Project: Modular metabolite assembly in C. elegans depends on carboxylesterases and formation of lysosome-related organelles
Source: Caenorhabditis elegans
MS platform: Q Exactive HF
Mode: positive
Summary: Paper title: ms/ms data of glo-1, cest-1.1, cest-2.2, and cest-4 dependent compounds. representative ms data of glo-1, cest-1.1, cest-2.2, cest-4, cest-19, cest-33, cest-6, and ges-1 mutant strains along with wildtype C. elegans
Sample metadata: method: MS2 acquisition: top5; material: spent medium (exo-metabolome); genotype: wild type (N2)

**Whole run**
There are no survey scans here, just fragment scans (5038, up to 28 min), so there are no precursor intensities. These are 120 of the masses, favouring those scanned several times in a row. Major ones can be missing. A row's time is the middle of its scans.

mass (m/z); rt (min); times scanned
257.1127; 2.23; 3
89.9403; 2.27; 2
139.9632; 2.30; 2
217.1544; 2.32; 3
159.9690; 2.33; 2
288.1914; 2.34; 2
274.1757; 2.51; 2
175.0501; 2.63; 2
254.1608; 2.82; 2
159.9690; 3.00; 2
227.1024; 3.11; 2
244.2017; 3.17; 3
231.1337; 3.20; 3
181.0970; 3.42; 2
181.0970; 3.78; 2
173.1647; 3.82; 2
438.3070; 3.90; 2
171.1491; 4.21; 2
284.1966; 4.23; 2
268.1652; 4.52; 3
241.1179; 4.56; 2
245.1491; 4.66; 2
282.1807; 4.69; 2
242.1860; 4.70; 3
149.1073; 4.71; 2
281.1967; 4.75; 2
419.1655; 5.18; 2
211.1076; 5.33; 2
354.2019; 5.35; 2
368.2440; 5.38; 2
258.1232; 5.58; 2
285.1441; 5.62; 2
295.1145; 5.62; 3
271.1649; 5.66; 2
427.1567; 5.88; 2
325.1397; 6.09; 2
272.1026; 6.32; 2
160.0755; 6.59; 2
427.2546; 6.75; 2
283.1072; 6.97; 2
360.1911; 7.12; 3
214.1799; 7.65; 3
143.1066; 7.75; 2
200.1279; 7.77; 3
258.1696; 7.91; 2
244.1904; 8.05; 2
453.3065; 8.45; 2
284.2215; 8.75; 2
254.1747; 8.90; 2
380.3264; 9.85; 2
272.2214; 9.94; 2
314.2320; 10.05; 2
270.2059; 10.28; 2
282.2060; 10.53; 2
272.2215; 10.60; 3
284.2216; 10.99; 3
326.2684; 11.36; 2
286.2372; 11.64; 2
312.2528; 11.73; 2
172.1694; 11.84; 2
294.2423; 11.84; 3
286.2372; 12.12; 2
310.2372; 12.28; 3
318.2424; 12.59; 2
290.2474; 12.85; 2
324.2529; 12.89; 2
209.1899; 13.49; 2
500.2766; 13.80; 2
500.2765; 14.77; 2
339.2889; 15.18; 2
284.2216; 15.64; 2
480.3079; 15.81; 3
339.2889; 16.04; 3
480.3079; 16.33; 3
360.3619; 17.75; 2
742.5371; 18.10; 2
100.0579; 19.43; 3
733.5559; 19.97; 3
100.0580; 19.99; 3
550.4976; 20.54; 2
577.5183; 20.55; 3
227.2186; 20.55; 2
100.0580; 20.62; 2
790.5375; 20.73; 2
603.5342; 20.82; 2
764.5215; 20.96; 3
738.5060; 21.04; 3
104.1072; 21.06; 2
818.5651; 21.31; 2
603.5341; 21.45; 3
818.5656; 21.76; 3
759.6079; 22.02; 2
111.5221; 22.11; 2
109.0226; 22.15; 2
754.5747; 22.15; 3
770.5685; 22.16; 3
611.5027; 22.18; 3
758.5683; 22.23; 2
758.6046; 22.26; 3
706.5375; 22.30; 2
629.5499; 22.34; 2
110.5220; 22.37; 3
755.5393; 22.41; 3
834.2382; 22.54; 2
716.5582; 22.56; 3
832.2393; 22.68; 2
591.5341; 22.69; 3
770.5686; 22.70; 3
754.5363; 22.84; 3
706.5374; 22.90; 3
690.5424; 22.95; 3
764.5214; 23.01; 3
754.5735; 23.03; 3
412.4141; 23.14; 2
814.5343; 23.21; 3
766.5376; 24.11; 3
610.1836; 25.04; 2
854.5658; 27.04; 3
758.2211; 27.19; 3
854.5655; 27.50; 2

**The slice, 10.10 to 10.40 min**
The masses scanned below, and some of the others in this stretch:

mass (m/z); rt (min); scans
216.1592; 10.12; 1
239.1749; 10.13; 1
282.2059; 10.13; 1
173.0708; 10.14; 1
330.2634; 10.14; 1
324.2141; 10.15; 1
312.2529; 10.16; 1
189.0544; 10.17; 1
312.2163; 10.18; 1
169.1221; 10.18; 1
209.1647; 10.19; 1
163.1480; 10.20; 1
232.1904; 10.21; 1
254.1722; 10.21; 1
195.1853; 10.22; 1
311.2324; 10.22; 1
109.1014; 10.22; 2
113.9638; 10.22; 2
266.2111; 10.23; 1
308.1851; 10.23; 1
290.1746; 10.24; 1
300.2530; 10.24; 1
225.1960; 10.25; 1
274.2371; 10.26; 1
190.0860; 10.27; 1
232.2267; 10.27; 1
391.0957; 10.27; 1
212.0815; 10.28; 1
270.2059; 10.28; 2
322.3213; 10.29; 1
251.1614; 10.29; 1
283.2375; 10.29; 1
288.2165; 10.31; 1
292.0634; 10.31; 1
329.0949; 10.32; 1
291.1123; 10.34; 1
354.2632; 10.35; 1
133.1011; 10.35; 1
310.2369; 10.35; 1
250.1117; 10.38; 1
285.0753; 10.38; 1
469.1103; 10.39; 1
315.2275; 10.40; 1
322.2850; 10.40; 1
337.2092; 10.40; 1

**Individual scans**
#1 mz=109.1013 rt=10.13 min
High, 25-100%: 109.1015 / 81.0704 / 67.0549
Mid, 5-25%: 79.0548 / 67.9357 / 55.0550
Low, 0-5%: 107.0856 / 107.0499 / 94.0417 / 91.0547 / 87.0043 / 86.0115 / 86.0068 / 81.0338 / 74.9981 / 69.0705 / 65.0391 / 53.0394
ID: The ion is C8H13+. Estimated probability 1.00.
Peaks: 55.0550 C4H7+ (loss of C4H6) | 67.0549 C5H7+ (loss of C3H6) | 69.0705 C5H9+ (loss of C3H4) | 79.0548 C6H7+ (loss of C2H6) | 81.0704 C6H9+ (loss of C2H4) | 109.1015 precursor

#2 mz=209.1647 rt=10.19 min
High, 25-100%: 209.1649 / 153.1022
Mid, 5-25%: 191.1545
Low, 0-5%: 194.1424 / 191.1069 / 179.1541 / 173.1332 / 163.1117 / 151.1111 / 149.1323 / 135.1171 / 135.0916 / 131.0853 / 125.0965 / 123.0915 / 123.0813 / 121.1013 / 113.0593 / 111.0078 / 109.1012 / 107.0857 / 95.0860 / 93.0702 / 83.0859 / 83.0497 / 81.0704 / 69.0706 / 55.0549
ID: Best ion formula, uncertain: C12H21N2O+. Estimated probability 0.67.
Peaks: 135.0916 C8H11N2+ (loss of C4H10O) | 153.1022 C8H13N2O+ (loss of C4H8) | 179.1541 C11H19N2+ (loss of CH2O) | 191.1545 C12H19N2+ (loss of H2O) | 209.1649 precursor

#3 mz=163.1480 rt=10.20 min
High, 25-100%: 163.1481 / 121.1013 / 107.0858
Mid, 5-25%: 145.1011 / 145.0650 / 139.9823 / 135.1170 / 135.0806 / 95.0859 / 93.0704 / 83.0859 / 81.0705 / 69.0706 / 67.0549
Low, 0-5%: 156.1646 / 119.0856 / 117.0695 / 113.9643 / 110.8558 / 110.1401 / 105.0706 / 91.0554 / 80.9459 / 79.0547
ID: The ion is C12H19+. Estimated probability 1.00.
Peaks: 67.0549 C5H7+ (loss of C7H12) | 69.0706 C5H9+ (loss of C7H10) | 79.0547 C6H7+ (loss of C6H12) | 81.0705 C6H9+ (loss of C6H10) | 83.0859 C6H11+ (loss of C6H8) | 91.0554 C7H7+ (loss of C5H12) | 93.0704 C7H9+ (loss of C5H10) | 95.0859 C7H11+ (loss of C5H8) | 105.0706 C8H9+ (loss of C4H10) | 107.0858 C8H11+ (loss of C4H8) | 119.0856 C9H11+ (loss of C3H8) | 121.1013 C9H13+ (loss of C3H6) | 135.1170 C10H15+ (loss of C2H4) | 163.1481 precursor

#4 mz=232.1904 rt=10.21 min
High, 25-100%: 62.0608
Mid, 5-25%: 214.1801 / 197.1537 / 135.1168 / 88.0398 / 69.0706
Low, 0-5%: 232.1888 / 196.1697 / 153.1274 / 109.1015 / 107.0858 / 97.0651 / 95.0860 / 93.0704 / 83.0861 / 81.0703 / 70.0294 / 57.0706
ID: Ion C12H26NO3+, likely [M+H]+ of C12H25NO3; structure open. Estimated probability 0.98.
Possible structures for C12H25NO3 [M+H]+ (probability): CCCCCCCC(O)CC(=O)NCCO (in silico) (0.17) | something else (0.83)
Peaks: 62.0608 C2H8NO+ (loss of C10H18O2) | 69.0706 C5H9+ (loss of C7H17NO3) | 88.0398 C3H6NO2+ (loss of C9H20O) | 135.1168 C10H15+ | 197.1537 C12H21O2+ (loss of H2O + NH3) | 214.1801 C12H24NO2+ (loss of H2O) | 232.1888 precursor

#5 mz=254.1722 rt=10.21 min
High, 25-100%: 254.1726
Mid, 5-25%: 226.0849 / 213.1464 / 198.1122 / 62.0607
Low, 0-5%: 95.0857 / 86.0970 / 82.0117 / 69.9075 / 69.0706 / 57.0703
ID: Elutes with scan 4, and together they fit one molecule, C12H25NO3, as [M+H]+ there and [M+Na]+ here. The ion is then C12H25NNaO3+.
Peaks: 57.0703 C4H9+ (loss of C8H16NNaO3) | 62.0607 C2H8NO+ (loss of C10H17NaO2) | 69.0706 C5H9+ (loss of C7H16NNaO3) | 86.0970 C5H12N+ (loss of C7H13NaO3) | 95.0857 C7H11+ | 213.1464 C10H22NaO3+ (loss of C2H3N) | 254.1726 precursor

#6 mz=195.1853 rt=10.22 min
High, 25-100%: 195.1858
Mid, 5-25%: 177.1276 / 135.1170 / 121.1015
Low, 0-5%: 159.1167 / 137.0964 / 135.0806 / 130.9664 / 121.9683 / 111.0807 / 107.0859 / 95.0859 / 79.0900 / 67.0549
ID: The ion is C12H23N2+.

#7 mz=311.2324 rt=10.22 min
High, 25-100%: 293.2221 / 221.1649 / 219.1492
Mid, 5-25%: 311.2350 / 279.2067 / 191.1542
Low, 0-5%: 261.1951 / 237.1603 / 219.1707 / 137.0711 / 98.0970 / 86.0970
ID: Best ion formula, uncertain: C17H31N2O3+.

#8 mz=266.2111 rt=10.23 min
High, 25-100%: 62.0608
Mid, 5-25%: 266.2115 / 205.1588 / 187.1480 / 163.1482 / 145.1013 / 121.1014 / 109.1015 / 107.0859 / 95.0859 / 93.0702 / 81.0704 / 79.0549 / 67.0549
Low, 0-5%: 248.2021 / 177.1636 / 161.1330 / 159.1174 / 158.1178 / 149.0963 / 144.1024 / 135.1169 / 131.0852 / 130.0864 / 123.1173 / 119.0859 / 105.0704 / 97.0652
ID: Fragments are those of a N-acylethanolamine. Mass fits NAE 14:3, C16H27NO2, as [M+H]+. Double-bond position and branching are not determined.
Peaks: 62.0608 C2H8NO+ | 67.0549 C5H7+ (loss of C11H21NO2) | 79.0549 C6H7+ (loss of C10H21NO2) | 81.0704 C6H9+ (loss of C10H19NO2) | 93.0702 C7H9+ (loss of C9H19NO2) | 95.0859 C7H11+ (loss of C9H17NO2) | 107.0859 C8H11+ (loss of C8H17NO2) | 109.1015 C8H13+ (loss of C8H15NO2) | 121.1014 C9H13+ (loss of C7H15NO2) | 131.0852 C10H11+ | 145.1013 C11H13+ | 163.1482 C12H19+ (loss of C4H9NO2) | 177.1636 C13H21+ (loss of C3H7NO2) | 187.1480 C14H19+ | 205.1588 C14H21O+ (loss of C2H7NO) | 266.2115 precursor

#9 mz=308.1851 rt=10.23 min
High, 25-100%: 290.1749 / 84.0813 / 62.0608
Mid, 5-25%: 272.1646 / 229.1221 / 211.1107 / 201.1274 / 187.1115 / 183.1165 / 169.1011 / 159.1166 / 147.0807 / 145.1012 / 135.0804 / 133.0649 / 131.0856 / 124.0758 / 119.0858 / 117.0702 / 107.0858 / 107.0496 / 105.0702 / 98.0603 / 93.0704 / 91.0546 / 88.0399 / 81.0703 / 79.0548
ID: The ion is C17H26NO4+. Estimated probability 0.98.
Peaks: 62.0608 C2H8NO+ | 79.0548 C6H7+ | 81.0703 C6H9+ | 84.0813 C5H10N+ | 88.0399 C3H6NO2+ | 91.0546 C7H7+ | 93.0704 C7H9+ | 98.0603 C5H8NO+ | 105.0702 C8H9+ | 107.0496 C7H7O+ | 107.0858 C8H11+ | 117.0702 C9H9+ (loss of C8H17NO4) | 119.0858 C9H11+ (loss of C8H15NO4) | 124.0758 C7H10NO+ (loss of C10H16O3) | 131.0856 C10H11+ (loss of C7H15NO4) | 133.0649 C9H9O+ (loss of C8H17NO3) | 135.0804 C9H11O+ (loss of C8H15NO3) | 145.1012 C11H13+ (loss of C6H13NO4) | 147.0807 C10H11O+ (loss of C7H15NO3) | 159.1166 C12H15+ (loss of C5H11NO4) | 169.1011 C13H13+ | 183.1165 C14H15+ | 187.1115 C13H15O+ (loss of C4H11NO3) | 201.1274 C14H17O+ (loss of C3H9NO3) | 229.1221 C15H17O2+ | 272.1646 C17H22NO2+ (loss of 2 H2O)

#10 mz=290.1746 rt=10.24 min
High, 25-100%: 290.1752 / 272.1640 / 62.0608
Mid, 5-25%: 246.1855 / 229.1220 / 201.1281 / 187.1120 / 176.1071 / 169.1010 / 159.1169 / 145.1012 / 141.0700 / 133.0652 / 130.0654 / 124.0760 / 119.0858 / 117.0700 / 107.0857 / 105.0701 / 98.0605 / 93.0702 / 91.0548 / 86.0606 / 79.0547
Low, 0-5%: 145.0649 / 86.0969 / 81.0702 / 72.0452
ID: The ion is C17H24NO3+. Estimated probability 0.99.
Peaks: 62.0608 C2H8NO+ | 72.0452 C3H6NO+ | 79.0547 C6H7+ | 81.0702 C6H9+ | 86.0606 C4H8NO+ | 86.0969 C5H12N+ | 91.0548 C7H7+ (loss of C10H17NO3) | 93.0702 C7H9+ (loss of C10H15NO3) | 98.0605 C5H8NO+ (loss of C12H16O2) | 105.0701 C8H9+ (loss of C9H15NO3) | 107.0857 C8H11+ (loss of C9H13NO3) | 117.0700 C9H9+ (loss of C8H15NO3) | 119.0858 C9H11+ (loss of C8H13NO3) | 124.0760 C7H10NO+ (loss of C10H14O2) | 130.0654 C9H8N+ (loss of C8H16O3) | 133.0652 C9H9O+ (loss of C8H15NO2) | 141.0700 C11H9+ (loss of C6H15NO3) | 145.0649 C10H9O+ (loss of C7H15NO2) | 145.1012 C11H13+ (loss of C6H11NO3) | 159.1169 C12H15+ (loss of C5H9NO3) | 169.1010 C13H13+ (loss of C4H11NO3) | 176.1071 C11H14NO+ (loss of C6H10O2) | 187.1120 C13H15O+ (loss of C4H9NO2) | 201.1281 C14H17O+ (loss of C3H7NO2) | 229.1220 C15H17O2+ (loss of C2H7NO) | 246.1855 C16H24NO+ (loss of CO2) | 290.1752 precursor

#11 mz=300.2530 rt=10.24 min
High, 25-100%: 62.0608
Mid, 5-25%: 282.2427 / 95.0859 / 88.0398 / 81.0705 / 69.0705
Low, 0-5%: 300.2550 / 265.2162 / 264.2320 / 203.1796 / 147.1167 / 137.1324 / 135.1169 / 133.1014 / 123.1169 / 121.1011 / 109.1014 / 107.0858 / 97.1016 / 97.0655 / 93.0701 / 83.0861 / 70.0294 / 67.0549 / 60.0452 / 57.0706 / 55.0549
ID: A weak lead: NAE 15:1;O, C17H33NO3, [M+H]+. Estimated probability 0.73.
Peaks: 62.0608 C2H8NO+ | 69.0705 C5H9+ | 81.0705 C6H9+ | 88.0398 C3H6NO2+ | 95.0859 C7H11+ | 282.2427 C17H32NO2+ (loss of H2O) | 300.2550 precursor

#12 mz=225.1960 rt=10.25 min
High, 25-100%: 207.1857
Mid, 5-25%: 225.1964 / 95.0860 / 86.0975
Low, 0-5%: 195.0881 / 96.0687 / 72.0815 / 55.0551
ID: Ion C13H25N2O+, likely [M+H]+ of C13H24N2O; structure open. Estimated probability 0.92.
Possible structures for C13H24N2O [M+H]+ (probability): CC(C)CCCCCCC(O)c1cnc[nH]1 (in silico) (0.05) | CCC12CN3CC(C)(CN(C1)C3(C)C)C2O (0.03) | CC(C)C1CC2(C)NC(=O)CCCCC2N1 (0.03) | something else (0.89)
Peaks: 72.0815 C4H10N+ (loss of C9H15NO) | 86.0975 C5H12N+ (loss of C8H13NO) | 95.0860 C7H11+ (loss of C6H14N2O) | 207.1857 C13H23N2+ (loss of H2O) | 225.1964 precursor

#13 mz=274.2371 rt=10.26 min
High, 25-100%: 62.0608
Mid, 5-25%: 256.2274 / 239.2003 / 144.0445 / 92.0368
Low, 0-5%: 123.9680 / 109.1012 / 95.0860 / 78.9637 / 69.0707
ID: Ion C15H32NO3+, likely [M+H]+ of C15H31NO3; structure open. Estimated probability 0.98. Likely class: Organonitrogen compounds.
Possible structures for C15H31NO3 [M+H]+ (probability): CCCCCCCCCCC(O)CC(=O)NCCO (in silico) (0.09) | O=C(CCCCCCCCCCCCO)NCCO (in silico) (0.09) | something else (0.82)
Peaks: 62.0608 C2H8NO+ | 95.0860 C7H11+ | 239.2003 C15H27O2+ (loss of H2O + NH3) | 256.2274 C15H30NO2+ (loss of H2O)

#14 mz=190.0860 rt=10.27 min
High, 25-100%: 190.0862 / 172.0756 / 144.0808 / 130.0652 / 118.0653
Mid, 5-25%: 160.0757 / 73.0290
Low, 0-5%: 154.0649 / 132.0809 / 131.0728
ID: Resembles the [M+H]+ spectrum of Indolelactic acid (O=C(O)C(O)Cc1c[nH]c2ccccc12, m/z 206.0812); the precursor differs by -O. 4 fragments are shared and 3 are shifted. Likely C11H11NO2, observed as [M+H]+. Treat the relationship as a lead only.
Peaks: 118.0653 C8H8N+ (loss of C3H4O2) | 130.0652 C9H8N+ (loss of C2H4O2) | 132.0809 C9H10N+ (loss of C2H2O2) | 144.0808 C10H10N+ (loss of CH2O2) | 154.0649 C11H8N+ (loss of 2 H2O) | 160.0757 C10H10NO+ (loss of CH2O) | 172.0756 C11H10NO+ (loss of H2O) | 190.0862 precursor

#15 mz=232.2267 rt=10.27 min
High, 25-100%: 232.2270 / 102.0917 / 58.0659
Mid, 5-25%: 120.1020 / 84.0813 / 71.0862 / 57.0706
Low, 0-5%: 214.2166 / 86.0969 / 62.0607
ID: Ion C13H30NO2+, likely [M+H]+ of C13H29NO2; structure open. Estimated probability 0.71.
Possible structures for C13H29NO2 [M+H]+ (probability): 2-[3-(2-ethylhexoxy)propylamino]ethanol, CCCCC(CC)COCCCNCCO (0.12) | something else (0.88)
Peaks: 57.0706 C4H9+ (loss of C9H21NO2) | 58.0659 C3H8N+ (loss of C10H22O2) | 71.0862 C5H11+ (loss of C8H19NO2) | 84.0813 C5H10N+ | 102.0917 C5H12NO+ (loss of C8H18O) | 120.1020 C5H14NO2+ (loss of C8H16) | 214.2166 C13H28NO+ (loss of H2O) | 232.2270 precursor

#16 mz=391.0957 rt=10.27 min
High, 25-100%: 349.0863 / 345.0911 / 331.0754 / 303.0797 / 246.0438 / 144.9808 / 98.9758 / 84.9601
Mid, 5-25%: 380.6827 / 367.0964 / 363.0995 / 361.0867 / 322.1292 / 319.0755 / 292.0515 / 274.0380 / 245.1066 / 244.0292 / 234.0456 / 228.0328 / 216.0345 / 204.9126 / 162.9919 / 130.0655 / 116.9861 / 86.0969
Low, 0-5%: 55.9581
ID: Precursor loses C2H2O to 349.0863, CH2O2 to 345.0911, C2H4O2 to 331.0754. Low-mass fragments fit 130.0655 C9H8N+, 86.0969 C5H12N+. No confident formula. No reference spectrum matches.

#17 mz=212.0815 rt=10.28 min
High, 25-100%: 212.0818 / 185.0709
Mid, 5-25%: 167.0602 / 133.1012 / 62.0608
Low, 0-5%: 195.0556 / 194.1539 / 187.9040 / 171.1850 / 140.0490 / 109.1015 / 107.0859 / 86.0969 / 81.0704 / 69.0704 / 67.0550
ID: Ion C12H10N3O+, likely [M+H]+ of C12H9N3O; structure open. Estimated probability 0.95.
Possible structures for C12H9N3O [M+H]+ (probability): 9H-Pyrido[3,4-b]indole-1-carboxamide, NC(=O)c1nccc2c1[nH]c1ccccc12 (0.25) | 9H-pyrido[3,4-b]indole-3-carboxamide, NC(=O)c1cc2c(cn1)[nH]c1ccccc12 (0.12) | something else (0.63)
Peaks: 167.0602 C11H7N2+ (loss of CH3NO) | 185.0709 C11H9N2O+ (loss of HCN) | 212.0818 precursor

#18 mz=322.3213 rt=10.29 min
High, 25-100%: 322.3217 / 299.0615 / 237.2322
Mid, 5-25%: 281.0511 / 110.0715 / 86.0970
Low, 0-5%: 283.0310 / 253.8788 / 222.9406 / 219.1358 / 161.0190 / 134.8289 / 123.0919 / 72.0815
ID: Low-mass fragments fit 123.0919 C7H11N2+, 110.0715 C5H8N3+, 86.0970 C5H12N+. Possible markers: 86.0970 (leucine or isoleucine immonium). No confident formula. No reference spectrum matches.

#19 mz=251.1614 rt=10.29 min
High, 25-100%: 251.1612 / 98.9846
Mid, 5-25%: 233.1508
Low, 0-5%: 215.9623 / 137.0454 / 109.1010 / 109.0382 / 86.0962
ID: Precursor loses H2O to 233.1508. Low-mass fragments fit 109.1010 C8H13+, 86.0962 C5H12N+. No confident formula. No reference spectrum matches.

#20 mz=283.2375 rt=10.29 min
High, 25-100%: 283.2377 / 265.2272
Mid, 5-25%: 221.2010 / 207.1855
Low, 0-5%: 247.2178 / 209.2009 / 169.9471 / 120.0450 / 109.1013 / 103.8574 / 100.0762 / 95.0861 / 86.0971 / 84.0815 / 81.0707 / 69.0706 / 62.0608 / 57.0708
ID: Best ion formula, uncertain: C16H31N2O2+.

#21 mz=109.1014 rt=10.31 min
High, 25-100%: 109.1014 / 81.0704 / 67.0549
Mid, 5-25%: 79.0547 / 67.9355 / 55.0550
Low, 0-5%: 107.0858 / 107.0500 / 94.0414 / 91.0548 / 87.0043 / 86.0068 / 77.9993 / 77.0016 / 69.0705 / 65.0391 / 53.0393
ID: The ion is C8H13+. Estimated probability 1.00.
Peaks: 55.0550 C4H7+ (loss of C4H6) | 67.0549 C5H7+ (loss of C3H6) | 69.0705 C5H9+ (loss of C3H4) | 79.0547 C6H7+ (loss of C2H6) | 81.0704 C6H9+ (loss of C2H4) | 109.1014 precursor

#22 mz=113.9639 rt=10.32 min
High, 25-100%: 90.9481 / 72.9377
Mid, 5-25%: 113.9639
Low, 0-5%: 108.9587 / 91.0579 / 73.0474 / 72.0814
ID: Likely iron adduct ion: FeC2H4NO+. Estimated probability 0.97.

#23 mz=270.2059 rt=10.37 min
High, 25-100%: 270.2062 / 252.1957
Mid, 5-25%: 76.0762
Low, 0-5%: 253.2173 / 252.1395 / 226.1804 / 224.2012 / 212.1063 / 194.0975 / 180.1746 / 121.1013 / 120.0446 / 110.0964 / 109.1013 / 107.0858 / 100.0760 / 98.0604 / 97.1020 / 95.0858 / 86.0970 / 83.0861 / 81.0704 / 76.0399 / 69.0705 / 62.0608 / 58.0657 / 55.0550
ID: The ion is C15H28NO3+. Estimated probability 1.00.
Peaks: 62.0608 C2H8NO+ | 76.0399 C2H6NO2+ (loss of C13H22O) | 76.0762 C3H10NO+ (loss of C12H18O2) | 180.1746 C12H22N+ (loss of C3H6O3) | 224.2012 C14H26NO+ (loss of CH2O2) | 252.1957 C15H26NO2+ (loss of H2O) | 270.2062 precursor

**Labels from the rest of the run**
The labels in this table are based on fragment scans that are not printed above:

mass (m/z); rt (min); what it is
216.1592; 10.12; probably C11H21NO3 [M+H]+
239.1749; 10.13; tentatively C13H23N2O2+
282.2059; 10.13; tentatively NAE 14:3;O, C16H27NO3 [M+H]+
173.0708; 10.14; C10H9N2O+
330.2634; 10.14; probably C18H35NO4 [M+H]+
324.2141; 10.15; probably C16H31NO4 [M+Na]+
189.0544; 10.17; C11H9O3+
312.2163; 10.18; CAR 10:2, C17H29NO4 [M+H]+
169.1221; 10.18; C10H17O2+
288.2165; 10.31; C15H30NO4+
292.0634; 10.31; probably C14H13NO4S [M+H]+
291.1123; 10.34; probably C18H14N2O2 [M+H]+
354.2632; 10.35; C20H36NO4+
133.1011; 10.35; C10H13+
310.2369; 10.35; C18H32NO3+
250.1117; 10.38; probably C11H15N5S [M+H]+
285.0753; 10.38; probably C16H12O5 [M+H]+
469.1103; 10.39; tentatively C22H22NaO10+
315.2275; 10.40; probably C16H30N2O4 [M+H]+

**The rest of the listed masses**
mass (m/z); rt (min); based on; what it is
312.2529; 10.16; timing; probably [M+H-H2O]+ of the molecule that gives 330.2634 (C18H35NO4)
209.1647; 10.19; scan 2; tentatively C12H21N2O+
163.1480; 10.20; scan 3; C12H19+
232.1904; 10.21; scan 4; probably C12H25NO3 [M+H]+
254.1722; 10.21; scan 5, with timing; probably [M+Na]+ of the molecule that gives 232.1904 (C12H25NO3)
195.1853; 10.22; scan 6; probably C12H23N2+
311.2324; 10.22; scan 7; tentatively C17H31N2O3+
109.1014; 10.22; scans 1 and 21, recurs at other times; C8H13+ (perhaps background, or a peak's tail)
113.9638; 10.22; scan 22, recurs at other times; probably an iron adduct ion (perhaps background, or a peak's tail)
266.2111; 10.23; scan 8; NAE 14:3, C16H27NO2 [M+H]+
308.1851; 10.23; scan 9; C17H26NO4+
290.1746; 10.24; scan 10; C17H24NO3+
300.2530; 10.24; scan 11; tentatively NAE 15:1;O, C17H33NO3 [M+H]+
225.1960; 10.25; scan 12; probably C13H24N2O [M+H]+
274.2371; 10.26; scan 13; probably C15H31NO3 [M+H]+
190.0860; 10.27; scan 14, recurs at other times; probably C11H11NO2 [M+H]+ (perhaps background, or a peak's tail)
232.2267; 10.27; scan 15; probably C13H29NO2 [M+H]+
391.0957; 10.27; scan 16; unassigned
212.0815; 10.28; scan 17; probably C12H9N3O [M+H]+
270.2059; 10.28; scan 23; C15H28NO3+
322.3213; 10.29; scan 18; unassigned
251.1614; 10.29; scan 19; unassigned
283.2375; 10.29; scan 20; tentatively C16H31N2O2+
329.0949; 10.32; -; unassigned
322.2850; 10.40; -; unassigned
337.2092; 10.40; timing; probably [M+Na]+ of the molecule that gives 315.2275 (C16H30N2O4)

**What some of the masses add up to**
- At 10.14 min, 2 masses probably come from one molecule, C18H35NO4: 330.2634 [M+H]+ and 312.2529 [M+H-H2O]+.
- At 10.21 min, 2 masses probably come from one molecule, C12H25NO3: 232.1904 [M+H]+ and 254.1722 [M+Na]+.
- At 10.40 min, 2 masses probably come from one molecule, C16H30N2O4: 315.2275 [M+H]+ and 337.2092 [M+Na]+.